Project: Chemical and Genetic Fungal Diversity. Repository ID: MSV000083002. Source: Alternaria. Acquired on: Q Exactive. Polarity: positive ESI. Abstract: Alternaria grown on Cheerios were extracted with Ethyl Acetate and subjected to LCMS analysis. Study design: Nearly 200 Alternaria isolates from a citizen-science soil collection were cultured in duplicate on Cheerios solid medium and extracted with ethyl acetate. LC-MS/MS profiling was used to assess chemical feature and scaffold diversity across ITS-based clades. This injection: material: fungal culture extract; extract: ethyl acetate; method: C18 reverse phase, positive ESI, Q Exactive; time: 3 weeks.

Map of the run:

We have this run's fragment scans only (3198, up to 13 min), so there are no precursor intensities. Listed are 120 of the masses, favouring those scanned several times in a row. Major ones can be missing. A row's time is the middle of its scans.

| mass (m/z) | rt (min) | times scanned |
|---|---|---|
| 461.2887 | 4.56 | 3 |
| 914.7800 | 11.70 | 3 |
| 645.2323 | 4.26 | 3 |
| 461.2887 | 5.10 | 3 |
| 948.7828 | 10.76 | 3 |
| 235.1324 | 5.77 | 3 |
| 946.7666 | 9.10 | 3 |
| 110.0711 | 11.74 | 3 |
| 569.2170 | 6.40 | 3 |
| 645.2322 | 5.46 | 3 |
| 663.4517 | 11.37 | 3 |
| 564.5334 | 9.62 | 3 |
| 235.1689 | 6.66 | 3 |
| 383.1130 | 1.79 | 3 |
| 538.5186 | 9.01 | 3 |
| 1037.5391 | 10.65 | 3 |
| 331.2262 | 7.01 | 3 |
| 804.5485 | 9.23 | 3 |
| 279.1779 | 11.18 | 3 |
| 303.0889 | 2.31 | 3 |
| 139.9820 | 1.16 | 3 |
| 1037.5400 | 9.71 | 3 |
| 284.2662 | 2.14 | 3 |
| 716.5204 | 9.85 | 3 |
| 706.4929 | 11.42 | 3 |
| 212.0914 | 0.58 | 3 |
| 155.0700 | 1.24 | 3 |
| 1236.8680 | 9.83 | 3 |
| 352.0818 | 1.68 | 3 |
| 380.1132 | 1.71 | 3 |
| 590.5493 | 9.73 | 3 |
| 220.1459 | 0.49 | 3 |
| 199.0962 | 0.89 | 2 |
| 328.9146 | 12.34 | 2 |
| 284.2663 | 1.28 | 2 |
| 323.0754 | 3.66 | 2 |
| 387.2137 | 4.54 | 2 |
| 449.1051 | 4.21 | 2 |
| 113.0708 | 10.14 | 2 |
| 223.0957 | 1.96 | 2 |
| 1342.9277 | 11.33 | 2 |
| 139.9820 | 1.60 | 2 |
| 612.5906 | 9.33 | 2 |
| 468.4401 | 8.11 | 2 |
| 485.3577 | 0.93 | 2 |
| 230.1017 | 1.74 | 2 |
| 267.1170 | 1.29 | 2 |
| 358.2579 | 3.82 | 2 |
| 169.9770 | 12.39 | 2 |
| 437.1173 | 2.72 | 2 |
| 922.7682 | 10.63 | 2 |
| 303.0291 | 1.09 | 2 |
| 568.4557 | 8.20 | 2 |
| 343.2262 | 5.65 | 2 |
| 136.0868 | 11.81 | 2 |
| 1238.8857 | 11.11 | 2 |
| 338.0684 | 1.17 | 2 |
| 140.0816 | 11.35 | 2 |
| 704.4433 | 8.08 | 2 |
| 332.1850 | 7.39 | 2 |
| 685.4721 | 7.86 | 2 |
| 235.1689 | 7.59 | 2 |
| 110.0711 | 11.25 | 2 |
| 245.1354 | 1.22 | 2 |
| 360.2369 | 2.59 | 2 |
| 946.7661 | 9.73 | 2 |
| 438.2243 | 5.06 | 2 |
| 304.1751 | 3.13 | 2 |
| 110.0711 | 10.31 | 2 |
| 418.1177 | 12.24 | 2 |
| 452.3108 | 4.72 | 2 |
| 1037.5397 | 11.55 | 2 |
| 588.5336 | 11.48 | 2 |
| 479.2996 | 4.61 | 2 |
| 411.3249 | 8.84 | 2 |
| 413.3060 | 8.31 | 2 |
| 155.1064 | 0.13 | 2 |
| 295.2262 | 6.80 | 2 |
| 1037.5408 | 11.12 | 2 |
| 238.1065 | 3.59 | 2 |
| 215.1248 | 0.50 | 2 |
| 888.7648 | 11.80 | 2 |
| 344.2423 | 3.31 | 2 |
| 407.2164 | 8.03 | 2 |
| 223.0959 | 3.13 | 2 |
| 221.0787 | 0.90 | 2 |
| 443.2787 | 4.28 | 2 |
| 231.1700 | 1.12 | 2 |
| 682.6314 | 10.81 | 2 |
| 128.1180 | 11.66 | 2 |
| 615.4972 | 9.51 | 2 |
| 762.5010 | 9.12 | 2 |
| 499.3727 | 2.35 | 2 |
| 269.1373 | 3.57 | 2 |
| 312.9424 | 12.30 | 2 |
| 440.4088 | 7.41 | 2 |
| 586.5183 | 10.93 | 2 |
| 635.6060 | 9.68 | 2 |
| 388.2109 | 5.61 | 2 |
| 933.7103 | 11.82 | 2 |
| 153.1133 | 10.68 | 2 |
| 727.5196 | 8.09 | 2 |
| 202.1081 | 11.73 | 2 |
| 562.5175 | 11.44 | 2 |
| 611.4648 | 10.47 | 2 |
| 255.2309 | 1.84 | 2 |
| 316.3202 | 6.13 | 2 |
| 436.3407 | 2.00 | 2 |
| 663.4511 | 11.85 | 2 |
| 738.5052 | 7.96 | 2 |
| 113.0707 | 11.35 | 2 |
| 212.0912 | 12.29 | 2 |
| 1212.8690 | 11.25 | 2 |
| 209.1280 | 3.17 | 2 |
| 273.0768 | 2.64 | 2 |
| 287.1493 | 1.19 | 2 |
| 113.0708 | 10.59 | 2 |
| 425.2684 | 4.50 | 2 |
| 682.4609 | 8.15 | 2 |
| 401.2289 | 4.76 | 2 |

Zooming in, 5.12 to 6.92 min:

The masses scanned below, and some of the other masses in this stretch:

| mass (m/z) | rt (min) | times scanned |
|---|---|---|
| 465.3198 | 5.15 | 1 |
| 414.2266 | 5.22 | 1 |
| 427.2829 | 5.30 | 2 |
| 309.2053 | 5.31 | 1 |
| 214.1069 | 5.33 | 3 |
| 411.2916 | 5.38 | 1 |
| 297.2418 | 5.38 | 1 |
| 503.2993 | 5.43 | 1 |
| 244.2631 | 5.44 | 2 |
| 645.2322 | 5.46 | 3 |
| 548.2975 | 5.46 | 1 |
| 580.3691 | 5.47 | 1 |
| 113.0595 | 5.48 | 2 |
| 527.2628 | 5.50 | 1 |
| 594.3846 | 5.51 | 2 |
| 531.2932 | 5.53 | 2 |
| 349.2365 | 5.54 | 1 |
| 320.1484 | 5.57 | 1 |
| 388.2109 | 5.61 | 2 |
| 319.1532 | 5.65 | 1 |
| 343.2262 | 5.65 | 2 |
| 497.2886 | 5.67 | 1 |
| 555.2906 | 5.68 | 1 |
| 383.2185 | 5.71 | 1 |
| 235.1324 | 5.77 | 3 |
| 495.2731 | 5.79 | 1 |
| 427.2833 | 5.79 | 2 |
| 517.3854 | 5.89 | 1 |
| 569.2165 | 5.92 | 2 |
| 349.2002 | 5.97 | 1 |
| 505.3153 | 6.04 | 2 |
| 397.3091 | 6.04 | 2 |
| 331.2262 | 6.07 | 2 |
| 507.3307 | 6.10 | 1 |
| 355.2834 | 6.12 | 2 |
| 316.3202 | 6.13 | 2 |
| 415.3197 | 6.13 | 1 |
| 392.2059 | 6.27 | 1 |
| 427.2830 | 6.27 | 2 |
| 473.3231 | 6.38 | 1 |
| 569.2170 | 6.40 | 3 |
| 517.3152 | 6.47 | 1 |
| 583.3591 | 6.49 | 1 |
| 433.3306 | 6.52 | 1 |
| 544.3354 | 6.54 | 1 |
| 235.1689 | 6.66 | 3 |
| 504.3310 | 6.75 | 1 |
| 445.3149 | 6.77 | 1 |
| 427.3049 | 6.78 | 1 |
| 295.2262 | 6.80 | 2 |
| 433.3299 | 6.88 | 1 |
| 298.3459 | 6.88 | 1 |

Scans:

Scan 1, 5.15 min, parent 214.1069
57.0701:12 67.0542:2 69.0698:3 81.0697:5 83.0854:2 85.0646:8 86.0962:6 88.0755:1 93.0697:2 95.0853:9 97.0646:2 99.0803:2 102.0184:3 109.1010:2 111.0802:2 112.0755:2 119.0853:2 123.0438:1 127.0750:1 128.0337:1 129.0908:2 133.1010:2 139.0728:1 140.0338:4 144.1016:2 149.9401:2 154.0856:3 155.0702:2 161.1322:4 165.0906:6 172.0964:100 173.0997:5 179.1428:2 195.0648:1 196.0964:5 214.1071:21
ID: Composition C10H16NO4+; not identified further.
Assigned peaks: 214.1071 C10H16NO4+ precursor; 196.0964 C10H14NO3+ (loss of H2O); 172.0964 C8H14NO3+ (loss of C2H2O); 95.0853 C7H11+ (loss of C3H5NO4); 86.0962 C5H12N+ (loss of C5H4O4); 85.0646 C5H9O+ (loss of C5H7NO3); 81.0697 C6H9+ (loss of C4H7NO4); 57.0701 C4H9+ (loss of C6H7NO4)

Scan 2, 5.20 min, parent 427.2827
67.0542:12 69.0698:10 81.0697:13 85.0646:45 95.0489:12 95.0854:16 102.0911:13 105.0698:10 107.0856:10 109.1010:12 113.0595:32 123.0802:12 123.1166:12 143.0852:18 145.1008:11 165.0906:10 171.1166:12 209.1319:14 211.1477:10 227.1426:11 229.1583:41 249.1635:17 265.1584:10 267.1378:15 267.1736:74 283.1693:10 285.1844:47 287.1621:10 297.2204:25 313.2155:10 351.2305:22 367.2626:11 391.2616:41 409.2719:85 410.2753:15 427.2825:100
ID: Composition C27H39O4+; not identified further. Class: Steroids and steroid derivatives.
Assigned peaks: 427.2825 C27H39O4+ precursor; 409.2719 C27H37O3+ (loss of H2O); 391.2616 C27H35O2+ (loss of 2 H2O); 367.2626 C25H35O2+ (loss of C2H4O2); 351.2305 C24H31O2+ (loss of C3H8O2); 313.2155 C21H29O2+ (loss of C6H10O2); 297.2204 C21H29O+ (loss of C6H10O3); 285.1844 C19H25O2+ (loss of C8H14O2); 283.1693 C19H23O2+ (loss of C8H16O2); 267.1736 C19H23O+ (loss of C8H16O3); 267.1378 C18H19O2+ (loss of C9H20O2); 265.1584 C19H21O+ (loss of C8H18O3); 249.1635 C19H21+ (loss of C8H18O4); 229.1583 C16H21O+ (loss of C11H18O3); 227.1426 C16H19O+; 211.1477 C16H19+; 209.1319 C16H17+; 171.1166 C13H15+; 165.0906 C10H13O2+; 145.1008 C11H13+; 143.0852 C11H11+; 123.1166 C9H15+; 123.0802 C8H11O+; 113.0595 C6H9O2+; 109.1010 C8H13+; 107.0856 C8H11+; 105.0698 C8H9+; 95.0854 C7H11+; 95.0489 C6H7O+; 85.0646 C5H9O+; 81.0697 C6H9+; 69.0698 C5H9+; 67.0542 C5H7+

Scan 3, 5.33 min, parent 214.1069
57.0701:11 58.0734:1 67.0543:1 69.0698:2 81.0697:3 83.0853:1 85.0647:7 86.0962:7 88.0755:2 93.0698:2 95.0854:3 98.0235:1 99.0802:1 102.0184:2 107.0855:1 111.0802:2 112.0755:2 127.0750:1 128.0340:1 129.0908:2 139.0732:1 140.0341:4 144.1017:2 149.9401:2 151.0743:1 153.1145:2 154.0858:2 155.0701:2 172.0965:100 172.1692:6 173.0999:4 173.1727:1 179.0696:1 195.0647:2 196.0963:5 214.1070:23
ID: Composition C10H16NO4+; not identified further.
Assigned peaks: 214.1070 C10H16NO4+ precursor; 196.0963 C10H14NO3+ (loss of H2O); 172.0965 C8H14NO3+ (loss of C2H2O); 86.0962 C5H12N+ (loss of C5H4O4); 85.0647 C5H9O+ (loss of C5H7NO3); 57.0701 C4H9+ (loss of C6H7NO4)

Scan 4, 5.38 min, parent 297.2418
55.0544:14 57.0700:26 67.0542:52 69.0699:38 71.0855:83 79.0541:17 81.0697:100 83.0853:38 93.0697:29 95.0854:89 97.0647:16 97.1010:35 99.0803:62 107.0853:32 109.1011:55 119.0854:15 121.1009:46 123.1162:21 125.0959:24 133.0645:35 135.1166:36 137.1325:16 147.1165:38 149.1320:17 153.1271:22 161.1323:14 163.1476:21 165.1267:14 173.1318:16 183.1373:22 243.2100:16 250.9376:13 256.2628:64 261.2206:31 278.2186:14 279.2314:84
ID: Composition C18H33O3+; not identified further.
Assigned peaks: 279.2314 C18H31O2+ (loss of H2O); 261.2206 C18H29O+ (loss of 2 H2O); 243.2100 C18H27+ (loss of 3 H2O); 183.1373 C11H19O2+ (loss of C7H14O); 165.1267 C11H17O+ (loss of C7H16O2); 163.1476 C12H19+ (loss of C6H14O3); 161.1323 C12H17+; 153.1271 C10H17O+ (loss of C8H16O2); 149.1320 C11H17+ (loss of C7H16O3); 147.1165 C11H15+; 137.1325 C10H17+ (loss of C8H16O3); 135.1166 C10H15+ (loss of C8H18O3); 133.0645 C9H9O+; 125.0959 C8H13O+ (loss of C10H20O2); 123.1162 C9H15+ (loss of C9H18O3); 119.0854 C9H11+; 109.1011 C8H13+ (loss of C10H20O3); 107.0853 C8H11+ (loss of C10H22O3); 99.0803 C6H11O+ (loss of C12H22O2); 97.1010 C7H13+; 97.0647 C6H9O+; 95.0854 C7H11+; 93.0697 C7H9+; 83.0853 C6H11+; 81.0697 C6H9+; 79.0541 C6H7+; 71.0855 C5H11+; 69.0699 C5H9+; 67.0542 C5H7+; 57.0700 C4H9+; 55.0544 C4H7+

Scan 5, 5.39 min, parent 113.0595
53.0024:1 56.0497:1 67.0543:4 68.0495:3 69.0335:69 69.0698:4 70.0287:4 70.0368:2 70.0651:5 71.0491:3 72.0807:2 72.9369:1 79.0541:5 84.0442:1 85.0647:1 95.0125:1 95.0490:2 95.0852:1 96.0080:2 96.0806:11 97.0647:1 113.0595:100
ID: Composition C6H9O2+; not identified further. May be an in-source fragment.
Assigned peaks: 113.0595 C6H9O2+ precursor; 69.0698 C5H9+ (loss of CO2); 69.0335 C4H5O+ (loss of C2H4O); 67.0543 C5H7+ (loss of CH2O2)

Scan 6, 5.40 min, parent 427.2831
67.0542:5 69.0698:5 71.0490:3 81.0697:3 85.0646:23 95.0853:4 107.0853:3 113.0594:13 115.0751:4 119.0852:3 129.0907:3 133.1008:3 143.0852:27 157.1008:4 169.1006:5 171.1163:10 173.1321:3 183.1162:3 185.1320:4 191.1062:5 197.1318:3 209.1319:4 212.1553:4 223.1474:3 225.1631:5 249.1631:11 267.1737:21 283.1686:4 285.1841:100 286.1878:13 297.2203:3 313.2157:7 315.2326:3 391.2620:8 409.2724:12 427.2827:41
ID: Composition C27H39O4+; not identified further.
Assigned peaks: 427.2827 C27H39O4+ precursor; 409.2724 C27H37O3+ (loss of H2O); 391.2620 C27H35O2+ (loss of 2 H2O); 313.2157 C21H29O2+ (loss of C6H10O2); 285.1841 C19H25O2+ (loss of C8H14O2); 267.1737 C19H23O+ (loss of C8H16O3); 249.1631 C19H21+ (loss of C8H18O4); 225.1631 C17H21+; 191.1062 C12H15O2+; 185.1320 C14H17+; 171.1163 C13H15+; 169.1006 C13H13+; 143.0852 C11H11+; 115.0751 C6H11O2+; 113.0594 C6H9O2+; 85.0646 C5H9O+; 69.0698 C5H9+; 67.0542 C5H7+

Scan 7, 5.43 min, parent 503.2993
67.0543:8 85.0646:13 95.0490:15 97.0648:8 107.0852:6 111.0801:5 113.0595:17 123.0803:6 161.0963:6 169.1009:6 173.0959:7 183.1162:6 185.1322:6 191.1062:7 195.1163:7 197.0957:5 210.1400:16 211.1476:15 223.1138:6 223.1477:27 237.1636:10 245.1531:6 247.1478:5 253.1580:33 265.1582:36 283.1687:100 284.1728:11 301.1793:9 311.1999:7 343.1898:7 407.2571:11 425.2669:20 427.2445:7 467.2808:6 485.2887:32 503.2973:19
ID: Composition C29H43O7+; not identified further.
Assigned peaks: 503.2973 C29H43O7+ precursor; 485.2887 C29H41O6+ (loss of H2O); 425.2669 C27H37O4+ (loss of C2H6O3); 407.2571 C27H35O3+; 343.1898 C21H27O4+ (loss of C8H16O3); 311.1999 C21H27O2+ (loss of C8H16O5); 301.1793 C19H25O3+; 283.1687 C19H23O2+; 265.1582 C19H21O+; 253.1580 C18H21O+; 247.1478 C19H19+; 245.1531 C16H21O2+; 237.1636 C18H21+; 223.1477 C17H19+; 211.1476 C16H19+; 210.1400 C16H18+•; 197.0957 C14H13O+; 195.1163 C15H15+; 191.1062 C12H15O2+; 185.1322 C14H17+; 183.1162 C14H15+; 173.0959 C12H13O+; 169.1009 C13H13+; 161.0963 C11H13O+; 123.0803 C8H11O+; 113.0595 C6H9O2+; 111.0801 C7H11O+; 107.0852 C8H11+; 97.0648 C6H9O+; 95.0490 C6H7O+; 85.0646 C5H9O+; 67.0543 C5H7+

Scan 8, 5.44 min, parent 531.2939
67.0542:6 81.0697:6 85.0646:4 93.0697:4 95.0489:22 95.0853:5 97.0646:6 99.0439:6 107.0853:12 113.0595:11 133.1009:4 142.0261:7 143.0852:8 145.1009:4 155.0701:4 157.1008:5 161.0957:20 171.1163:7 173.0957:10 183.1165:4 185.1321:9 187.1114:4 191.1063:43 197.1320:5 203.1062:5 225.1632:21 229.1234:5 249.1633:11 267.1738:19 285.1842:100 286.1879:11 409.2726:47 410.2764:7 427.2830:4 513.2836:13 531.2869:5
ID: Composition C30H43O8+; not identified further.
Assigned peaks: 513.2836 C30H41O7+ (loss of H2O); 427.2830 C27H39O4+ (loss of C3H4O4); 409.2726 C27H37O3+ (loss of C3H6O5); 285.1842 C19H25O2+; 267.1738 C19H23O+; 249.1633 C19H21+; 225.1632 C17H21+; 203.1062 C13H15O2+; 197.1320 C15H17+; 191.1063 C12H15O2+; 187.1114 C13H15O+; 185.1321 C14H17+; 173.0957 C12H13O+; 171.1163 C13H15+; 161.0957 C11H13O+; 157.1008 C12H13+; 145.1009 C11H13+; 143.0852 C11H11+; 113.0595 C6H9O2+; 107.0853 C8H11+; 99.0439 C5H7O2+; 97.0646 C6H9O+; 95.0853 C7H11+; 95.0489 C6H7O+; 85.0646 C5H9O+; 81.0697 C6H9+; 67.0542 C5H7+

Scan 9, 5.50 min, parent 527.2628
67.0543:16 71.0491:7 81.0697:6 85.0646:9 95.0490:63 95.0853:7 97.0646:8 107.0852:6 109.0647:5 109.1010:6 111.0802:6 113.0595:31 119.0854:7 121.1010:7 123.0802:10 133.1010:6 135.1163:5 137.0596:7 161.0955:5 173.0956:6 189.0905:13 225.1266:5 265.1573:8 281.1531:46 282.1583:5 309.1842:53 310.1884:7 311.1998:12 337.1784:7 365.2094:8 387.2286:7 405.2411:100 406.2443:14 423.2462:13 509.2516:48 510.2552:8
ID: Composition C30H39O8+; not identified further.
Assigned peaks: 509.2516 C30H37O7+ (loss of H2O); 405.2411 C27H33O3+ (loss of C3H6O5); 365.2094 C24H29O3+ (loss of C6H10O5); 337.1784 C22H25O3+ (loss of C8H14O5); 311.1998 C21H27O2+; 309.1842 C21H25O2+; 281.1531 C19H21O2+; 265.1573 C19H21O+; 225.1266 C16H17O+; 189.0905 C12H13O2+; 173.0956 C12H13O+; 161.0955 C11H13O+; 137.0596 C8H9O2+; 135.1163 C10H15+; 133.1010 C10H13+; 123.0802 C8H11O+; 119.0854 C9H11+; 113.0595 C6H9O2+; 111.0802 C7H11O+; 109.1010 C8H13+; 109.0647 C7H9O+; 107.0852 C8H11+; 97.0646 C6H9O+; 95.0853 C7H11+; 95.0490 C6H7O+; 85.0646 C5H9O+; 81.0697 C6H9+; 71.0491 C4H7O+; 67.0543 C5H7+

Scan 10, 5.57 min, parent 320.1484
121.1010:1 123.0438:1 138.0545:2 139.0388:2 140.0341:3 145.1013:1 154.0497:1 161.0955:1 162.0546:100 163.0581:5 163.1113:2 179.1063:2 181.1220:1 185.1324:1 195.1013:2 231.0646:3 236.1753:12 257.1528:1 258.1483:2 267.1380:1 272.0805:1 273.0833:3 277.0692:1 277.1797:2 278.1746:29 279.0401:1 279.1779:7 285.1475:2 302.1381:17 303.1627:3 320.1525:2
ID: Tentative composition C17H22NO5+.
Assigned peaks: 302.1381 C17H20NO4+ (loss of H2O); 162.0546 C9H8NO2+ (loss of C8H14O3)

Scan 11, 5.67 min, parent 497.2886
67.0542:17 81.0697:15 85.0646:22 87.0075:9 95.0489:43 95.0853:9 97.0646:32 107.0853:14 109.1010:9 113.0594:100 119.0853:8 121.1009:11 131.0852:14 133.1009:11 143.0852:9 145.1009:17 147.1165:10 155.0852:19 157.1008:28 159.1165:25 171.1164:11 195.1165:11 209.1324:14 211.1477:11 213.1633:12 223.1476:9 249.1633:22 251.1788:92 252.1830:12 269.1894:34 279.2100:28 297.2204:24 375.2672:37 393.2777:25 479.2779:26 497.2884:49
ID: Composition C30H41O6+; not identified further.
Assigned peaks: 497.2884 C30H41O6+ precursor; 479.2779 C30H39O5+ (loss of H2O); 393.2777 C27H37O2+ (loss of C3H4O4); 375.2672 C27H35O+ (loss of C3H6O5); 297.2204 C21H29O+; 279.2100 C21H27+; 269.1894 C19H25O+; 251.1788 C19H23+; 249.1633 C19H21+; 223.1476 C17H19+; 213.1633 C16H21+; 211.1477 C16H19+; 209.1324 C16H17+; 195.1165 C15H15+; 171.1164 C13H15+; 159.1165 C12H15+; 157.1008 C12H13+; 155.0852 C12H11+; 147.1165 C11H15+; 145.1009 C11H13+; 143.0852 C11H11+; 133.1009 C10H13+; 131.0852 C10H11+; 119.0853 C9H11+; 113.0594 C6H9O2+; 109.1010 C8H13+; 107.0853 C8H11+; 97.0646 C6H9O+; 95.0853 C7H11+; 95.0489 C6H7O+; 87.0075 C3H3O3+; 85.0646 C5H9O+; 81.0697 C6H9+; 67.0542 C5H7+

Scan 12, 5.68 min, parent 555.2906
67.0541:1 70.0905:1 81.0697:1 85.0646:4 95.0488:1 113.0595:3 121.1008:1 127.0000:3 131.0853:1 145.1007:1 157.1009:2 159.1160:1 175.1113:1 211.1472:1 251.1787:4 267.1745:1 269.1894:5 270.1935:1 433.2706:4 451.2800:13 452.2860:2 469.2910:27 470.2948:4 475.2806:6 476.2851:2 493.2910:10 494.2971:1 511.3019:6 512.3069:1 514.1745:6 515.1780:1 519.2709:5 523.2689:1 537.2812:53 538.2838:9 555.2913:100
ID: Likely formula C30H44O8 ([M+Na]+, ion C30H44NaO8+).
Assigned peaks: 555.2913 C30H44NaO8+ precursor; 537.2812 C30H42NaO7+ (loss of H2O); 511.3019 C29H44NaO6+ (loss of CO2); 493.2910 C29H42NaO5+ (loss of CH2O3); 475.2806 C29H40NaO4+ (loss of CH4O4); 469.2910 C27H42NaO5+ (loss of C3H2O3); 451.2800 C27H40NaO4+ (loss of C3H4O4); 433.2706 C27H38NaO3+ (loss of C3H6O5); 269.1894 C19H25O+; 251.1787 C19H23+; 127.0000 C3H4NaO4+; 113.0595 C6H9O2+; 85.0646 C5H9O+

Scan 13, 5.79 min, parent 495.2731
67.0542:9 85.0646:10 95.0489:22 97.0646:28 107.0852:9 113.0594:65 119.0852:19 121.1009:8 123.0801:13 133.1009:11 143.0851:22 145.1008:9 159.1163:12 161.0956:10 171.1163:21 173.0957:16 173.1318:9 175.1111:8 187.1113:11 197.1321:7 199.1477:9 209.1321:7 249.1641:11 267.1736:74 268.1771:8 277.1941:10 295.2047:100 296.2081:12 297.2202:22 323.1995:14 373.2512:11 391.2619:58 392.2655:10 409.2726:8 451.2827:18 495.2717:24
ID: Composition C30H39O6+; not identified further. This ion alone may not settle the call.
Assigned peaks: 495.2717 C30H39O6+ precursor; 451.2827 C29H39O4+ (loss of CO2); 409.2726 C27H37O3+ (loss of C3H2O3); 391.2619 C27H35O2+ (loss of C3H4O4); 373.2512 C27H33O+ (loss of C3H6O5); 323.1995 C22H27O2+ (loss of C8H12O4); 297.2202 C21H29O+ (loss of C9H10O5); 295.2047 C21H27O+; 277.1941 C21H25+; 267.1736 C19H23O+; 249.1641 C19H21+; 209.1321 C16H17+; 199.1477 C15H19+; 197.1321 C15H17+; 187.1113 C13H15O+; 175.1111 C12H15O+; 173.1318 C13H17+; 173.0957 C12H13O+; 171.1163 C13H15+; 161.0956 C11H13O+; 159.1163 C12H15+; 145.1008 C11H13+; 143.0851 C11H11+; 133.1009 C10H13+; 123.0801 C8H11O+; 119.0852 C9H11+; 113.0594 C6H9O2+; 107.0852 C8H11+; 97.0646 C6H9O+; 95.0489 C6H7O+; 85.0646 C5H9O+; 67.0542 C5H7+

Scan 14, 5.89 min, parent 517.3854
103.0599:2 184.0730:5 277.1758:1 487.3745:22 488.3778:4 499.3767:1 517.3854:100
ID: Tentative composition C30H54NaO5+. A better scan would help confirm this.
Assigned peaks: 517.3854 C30H54NaO5+ precursor; 487.3745 C29H52NaO4+ (loss of CH2O)
Candidates for C30H54O5 [M+Na]+, with the chance of each: CC(=CCCC=C(C)CCC(O)C1(C)CCC(C(C)(C)O)O1)CCC=C(C)CCC(O)C(C)(C)O (0.08); CC(C)(O)CCCC(C)(O)C1CCC2(C)C1C(O)CC1C3(C)CCC(O)C(C)(C)C3C(O)CC12C (0.03); none of these (0.89)

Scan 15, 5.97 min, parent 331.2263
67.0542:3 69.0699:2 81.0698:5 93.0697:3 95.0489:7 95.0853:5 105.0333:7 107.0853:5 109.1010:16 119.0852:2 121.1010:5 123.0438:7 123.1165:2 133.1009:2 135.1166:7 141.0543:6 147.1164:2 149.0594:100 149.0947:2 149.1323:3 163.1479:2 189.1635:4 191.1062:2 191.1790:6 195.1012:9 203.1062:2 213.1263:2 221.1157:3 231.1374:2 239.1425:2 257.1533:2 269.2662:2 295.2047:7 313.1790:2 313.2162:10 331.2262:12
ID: Composition C21H31O3+; not identified further.
Assigned peaks: 331.2262 C21H31O3+ precursor; 313.2162 C21H29O2+ (loss of H2O); 295.2047 C21H27O+ (loss of 2 H2O); 195.1012 C11H15O3+ (loss of C10H16); 191.1790 C14H23+ (loss of C7H8O3); 149.0594 C9H9O2+ (loss of C12H22O); 141.0543 C7H9O3+ (loss of C14H22); 135.1166 C10H15+ (loss of C11H16O3); 123.0438 C7H7O2+; 109.1010 C8H13+; 107.0853 C8H11+; 105.0333 C7H5O+; 95.0853 C7H11+; 95.0489 C6H7O+; 81.0698 C6H9+

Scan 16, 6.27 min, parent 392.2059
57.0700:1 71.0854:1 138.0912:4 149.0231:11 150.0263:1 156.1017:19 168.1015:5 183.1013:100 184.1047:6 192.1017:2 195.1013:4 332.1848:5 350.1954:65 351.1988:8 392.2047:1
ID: Composition C21H30NO6+; not identified further.
Assigned peaks: 392.2047 C21H30NO6+ precursor; 350.1954 C19H28NO5+ (loss of C2H2O); 332.1848 C19H26NO4+ (loss of C2H4O2); 183.1013 C10H15O3+; 168.1015 C9H14NO2+; 156.1017 C8H14NO2+; 149.0231 C8H5O3+; 138.0912 C8H12NO+

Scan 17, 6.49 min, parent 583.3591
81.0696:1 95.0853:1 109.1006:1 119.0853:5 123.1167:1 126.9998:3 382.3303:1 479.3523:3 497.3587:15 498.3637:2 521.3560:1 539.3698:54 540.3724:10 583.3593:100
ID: Likely formula C33H52O7 ([M+Na]+, ion C33H52NaO7+).
Assigned peaks: 583.3593 C33H52NaO7+ precursor; 539.3698 C32H52NaO5+ (loss of CO2); 497.3587 C30H50NaO4+ (loss of C3H2O3); 479.3523 C32H47O3+; 126.9998 C3H4NaO4+; 119.0853 C9H11+

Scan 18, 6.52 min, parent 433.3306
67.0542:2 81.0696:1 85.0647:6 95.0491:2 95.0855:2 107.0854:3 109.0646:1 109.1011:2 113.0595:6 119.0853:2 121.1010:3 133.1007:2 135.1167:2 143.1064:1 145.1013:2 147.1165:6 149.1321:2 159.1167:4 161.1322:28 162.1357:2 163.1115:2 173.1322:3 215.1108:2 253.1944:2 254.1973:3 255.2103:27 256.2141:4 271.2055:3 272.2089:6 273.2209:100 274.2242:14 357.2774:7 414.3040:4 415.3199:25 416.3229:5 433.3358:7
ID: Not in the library, but it fragments like Tigogenin (CC1CCC2(OC1)OC1CC3C4CCC5CC(O)CCC5(C)C4CCC3(C)C1C2C) offset by +15.9949 = +O. 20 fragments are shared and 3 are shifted. Formula C27H44O4, [M+H]+. The scaffold is a hypothesis.
Assigned peaks: 273.2209 C19H29O+ (loss of C8H16O3); 271.2055 C19H27O+ (loss of C8H18O3); 255.2103 C19H27+ (loss of C8H18O4); 173.1322 C13H17+; 163.1115 C11H15O+; 161.1322 C12H17+; 159.1167 C12H15+; 149.1321 C11H17+; 147.1165 C11H15+; 145.1013 C11H13+; 135.1167 C10H15+; 133.1007 C10H13+; 119.0853 C9H11+; 109.1011 C8H13+; 109.0646 C7H9O+; 107.0854 C8H11+; 95.0855 C7H11+; 95.0491 C6H7O+; 85.0647 C5H9O+; 81.0696 C6H9+; 67.0542 C5H7+

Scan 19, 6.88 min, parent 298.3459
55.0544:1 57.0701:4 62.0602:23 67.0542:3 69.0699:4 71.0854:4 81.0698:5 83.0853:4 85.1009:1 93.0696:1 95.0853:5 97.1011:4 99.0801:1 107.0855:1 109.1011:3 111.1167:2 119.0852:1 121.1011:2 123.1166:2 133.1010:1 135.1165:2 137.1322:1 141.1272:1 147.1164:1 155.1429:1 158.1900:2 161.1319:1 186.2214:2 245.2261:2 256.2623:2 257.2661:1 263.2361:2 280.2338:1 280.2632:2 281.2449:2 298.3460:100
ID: Small ions: 158.1900 C10H24N+, 97.1011 C7H13+, 95.0853 C7H11+, 83.0853 C6H11+, 81.0698 C6H9+, 71.0854 C5H11+, 69.0699 C5H9+, 67.0542 C5H7+, 62.0602 C2H8NO+, 57.0701 C4H9+, 55.0544 C4H7+. No formula scored well. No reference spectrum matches.

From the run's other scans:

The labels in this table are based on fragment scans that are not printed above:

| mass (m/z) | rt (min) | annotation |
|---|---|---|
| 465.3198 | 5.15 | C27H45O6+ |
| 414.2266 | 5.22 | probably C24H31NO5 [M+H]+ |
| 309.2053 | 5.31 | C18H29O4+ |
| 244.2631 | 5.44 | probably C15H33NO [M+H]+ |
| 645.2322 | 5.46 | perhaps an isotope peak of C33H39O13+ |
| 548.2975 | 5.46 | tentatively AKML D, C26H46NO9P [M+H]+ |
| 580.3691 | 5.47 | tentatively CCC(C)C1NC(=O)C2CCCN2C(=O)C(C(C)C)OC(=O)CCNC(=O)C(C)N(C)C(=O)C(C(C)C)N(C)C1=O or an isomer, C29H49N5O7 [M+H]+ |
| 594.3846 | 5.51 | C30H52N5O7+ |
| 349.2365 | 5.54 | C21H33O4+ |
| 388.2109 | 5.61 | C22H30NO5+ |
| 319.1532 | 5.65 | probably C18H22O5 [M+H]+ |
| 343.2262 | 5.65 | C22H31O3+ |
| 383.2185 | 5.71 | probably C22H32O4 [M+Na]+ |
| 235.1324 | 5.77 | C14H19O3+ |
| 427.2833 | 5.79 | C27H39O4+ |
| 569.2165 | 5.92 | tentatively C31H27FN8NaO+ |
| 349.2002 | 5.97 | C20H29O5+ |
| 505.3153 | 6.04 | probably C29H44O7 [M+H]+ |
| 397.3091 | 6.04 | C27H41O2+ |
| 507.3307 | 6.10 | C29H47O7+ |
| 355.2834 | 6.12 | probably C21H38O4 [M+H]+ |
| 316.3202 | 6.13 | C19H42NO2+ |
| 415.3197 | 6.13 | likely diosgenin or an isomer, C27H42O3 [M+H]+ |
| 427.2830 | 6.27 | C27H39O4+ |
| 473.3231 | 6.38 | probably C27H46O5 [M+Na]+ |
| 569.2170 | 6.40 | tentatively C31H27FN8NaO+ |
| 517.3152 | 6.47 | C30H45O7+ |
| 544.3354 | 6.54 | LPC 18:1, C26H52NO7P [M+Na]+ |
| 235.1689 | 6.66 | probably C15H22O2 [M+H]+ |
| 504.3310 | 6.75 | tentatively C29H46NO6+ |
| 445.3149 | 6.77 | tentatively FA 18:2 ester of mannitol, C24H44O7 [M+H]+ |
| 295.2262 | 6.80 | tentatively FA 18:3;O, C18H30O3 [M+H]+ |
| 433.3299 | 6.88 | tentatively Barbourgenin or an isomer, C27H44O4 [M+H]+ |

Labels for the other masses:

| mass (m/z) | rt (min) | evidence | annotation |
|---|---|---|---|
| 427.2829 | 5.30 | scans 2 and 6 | C27H39O4+ |
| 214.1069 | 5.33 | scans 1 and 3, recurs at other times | C10H16NO4+ (perhaps background, or a peak's tail) |
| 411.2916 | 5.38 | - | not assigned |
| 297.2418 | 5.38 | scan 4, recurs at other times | C18H33O3+ (perhaps background, or a peak's tail) |
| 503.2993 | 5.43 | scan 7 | C29H43O7+ |
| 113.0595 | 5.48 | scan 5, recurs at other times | C6H9O2+ (perhaps background, or a peak's tail) |
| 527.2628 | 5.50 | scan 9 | C30H39O8+ |
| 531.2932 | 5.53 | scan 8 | C30H43O8+ |
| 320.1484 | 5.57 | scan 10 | tentatively C17H22NO5+ |
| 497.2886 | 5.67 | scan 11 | C30H41O6+ |
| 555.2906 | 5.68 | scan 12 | probably C30H44O8 [M+Na]+ |
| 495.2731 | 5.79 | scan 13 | probably C30H39O6+ |
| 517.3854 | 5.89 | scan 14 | tentatively C30H54NaO5+ |
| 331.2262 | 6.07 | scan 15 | C21H31O3+ |
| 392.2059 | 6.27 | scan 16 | C21H30NO6+ |
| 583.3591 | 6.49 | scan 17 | probably C33H52O7 [M+Na]+ |
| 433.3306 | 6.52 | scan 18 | probably C27H44O4 [M+H]+ |
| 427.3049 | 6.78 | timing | probably [M+H-H2O]+ of the molecule that gives 445.3149 (tentatively FA 18:2 ester of mannitol) |
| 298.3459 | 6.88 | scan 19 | not assigned |

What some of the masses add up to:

- At 6.77 min, 2 masses probably come from one molecule, tentatively FA 18:2 ester of mannitol (C24H44O7): 445.3149 [M+H]+ and 427.3049 [M+H-H2O]+.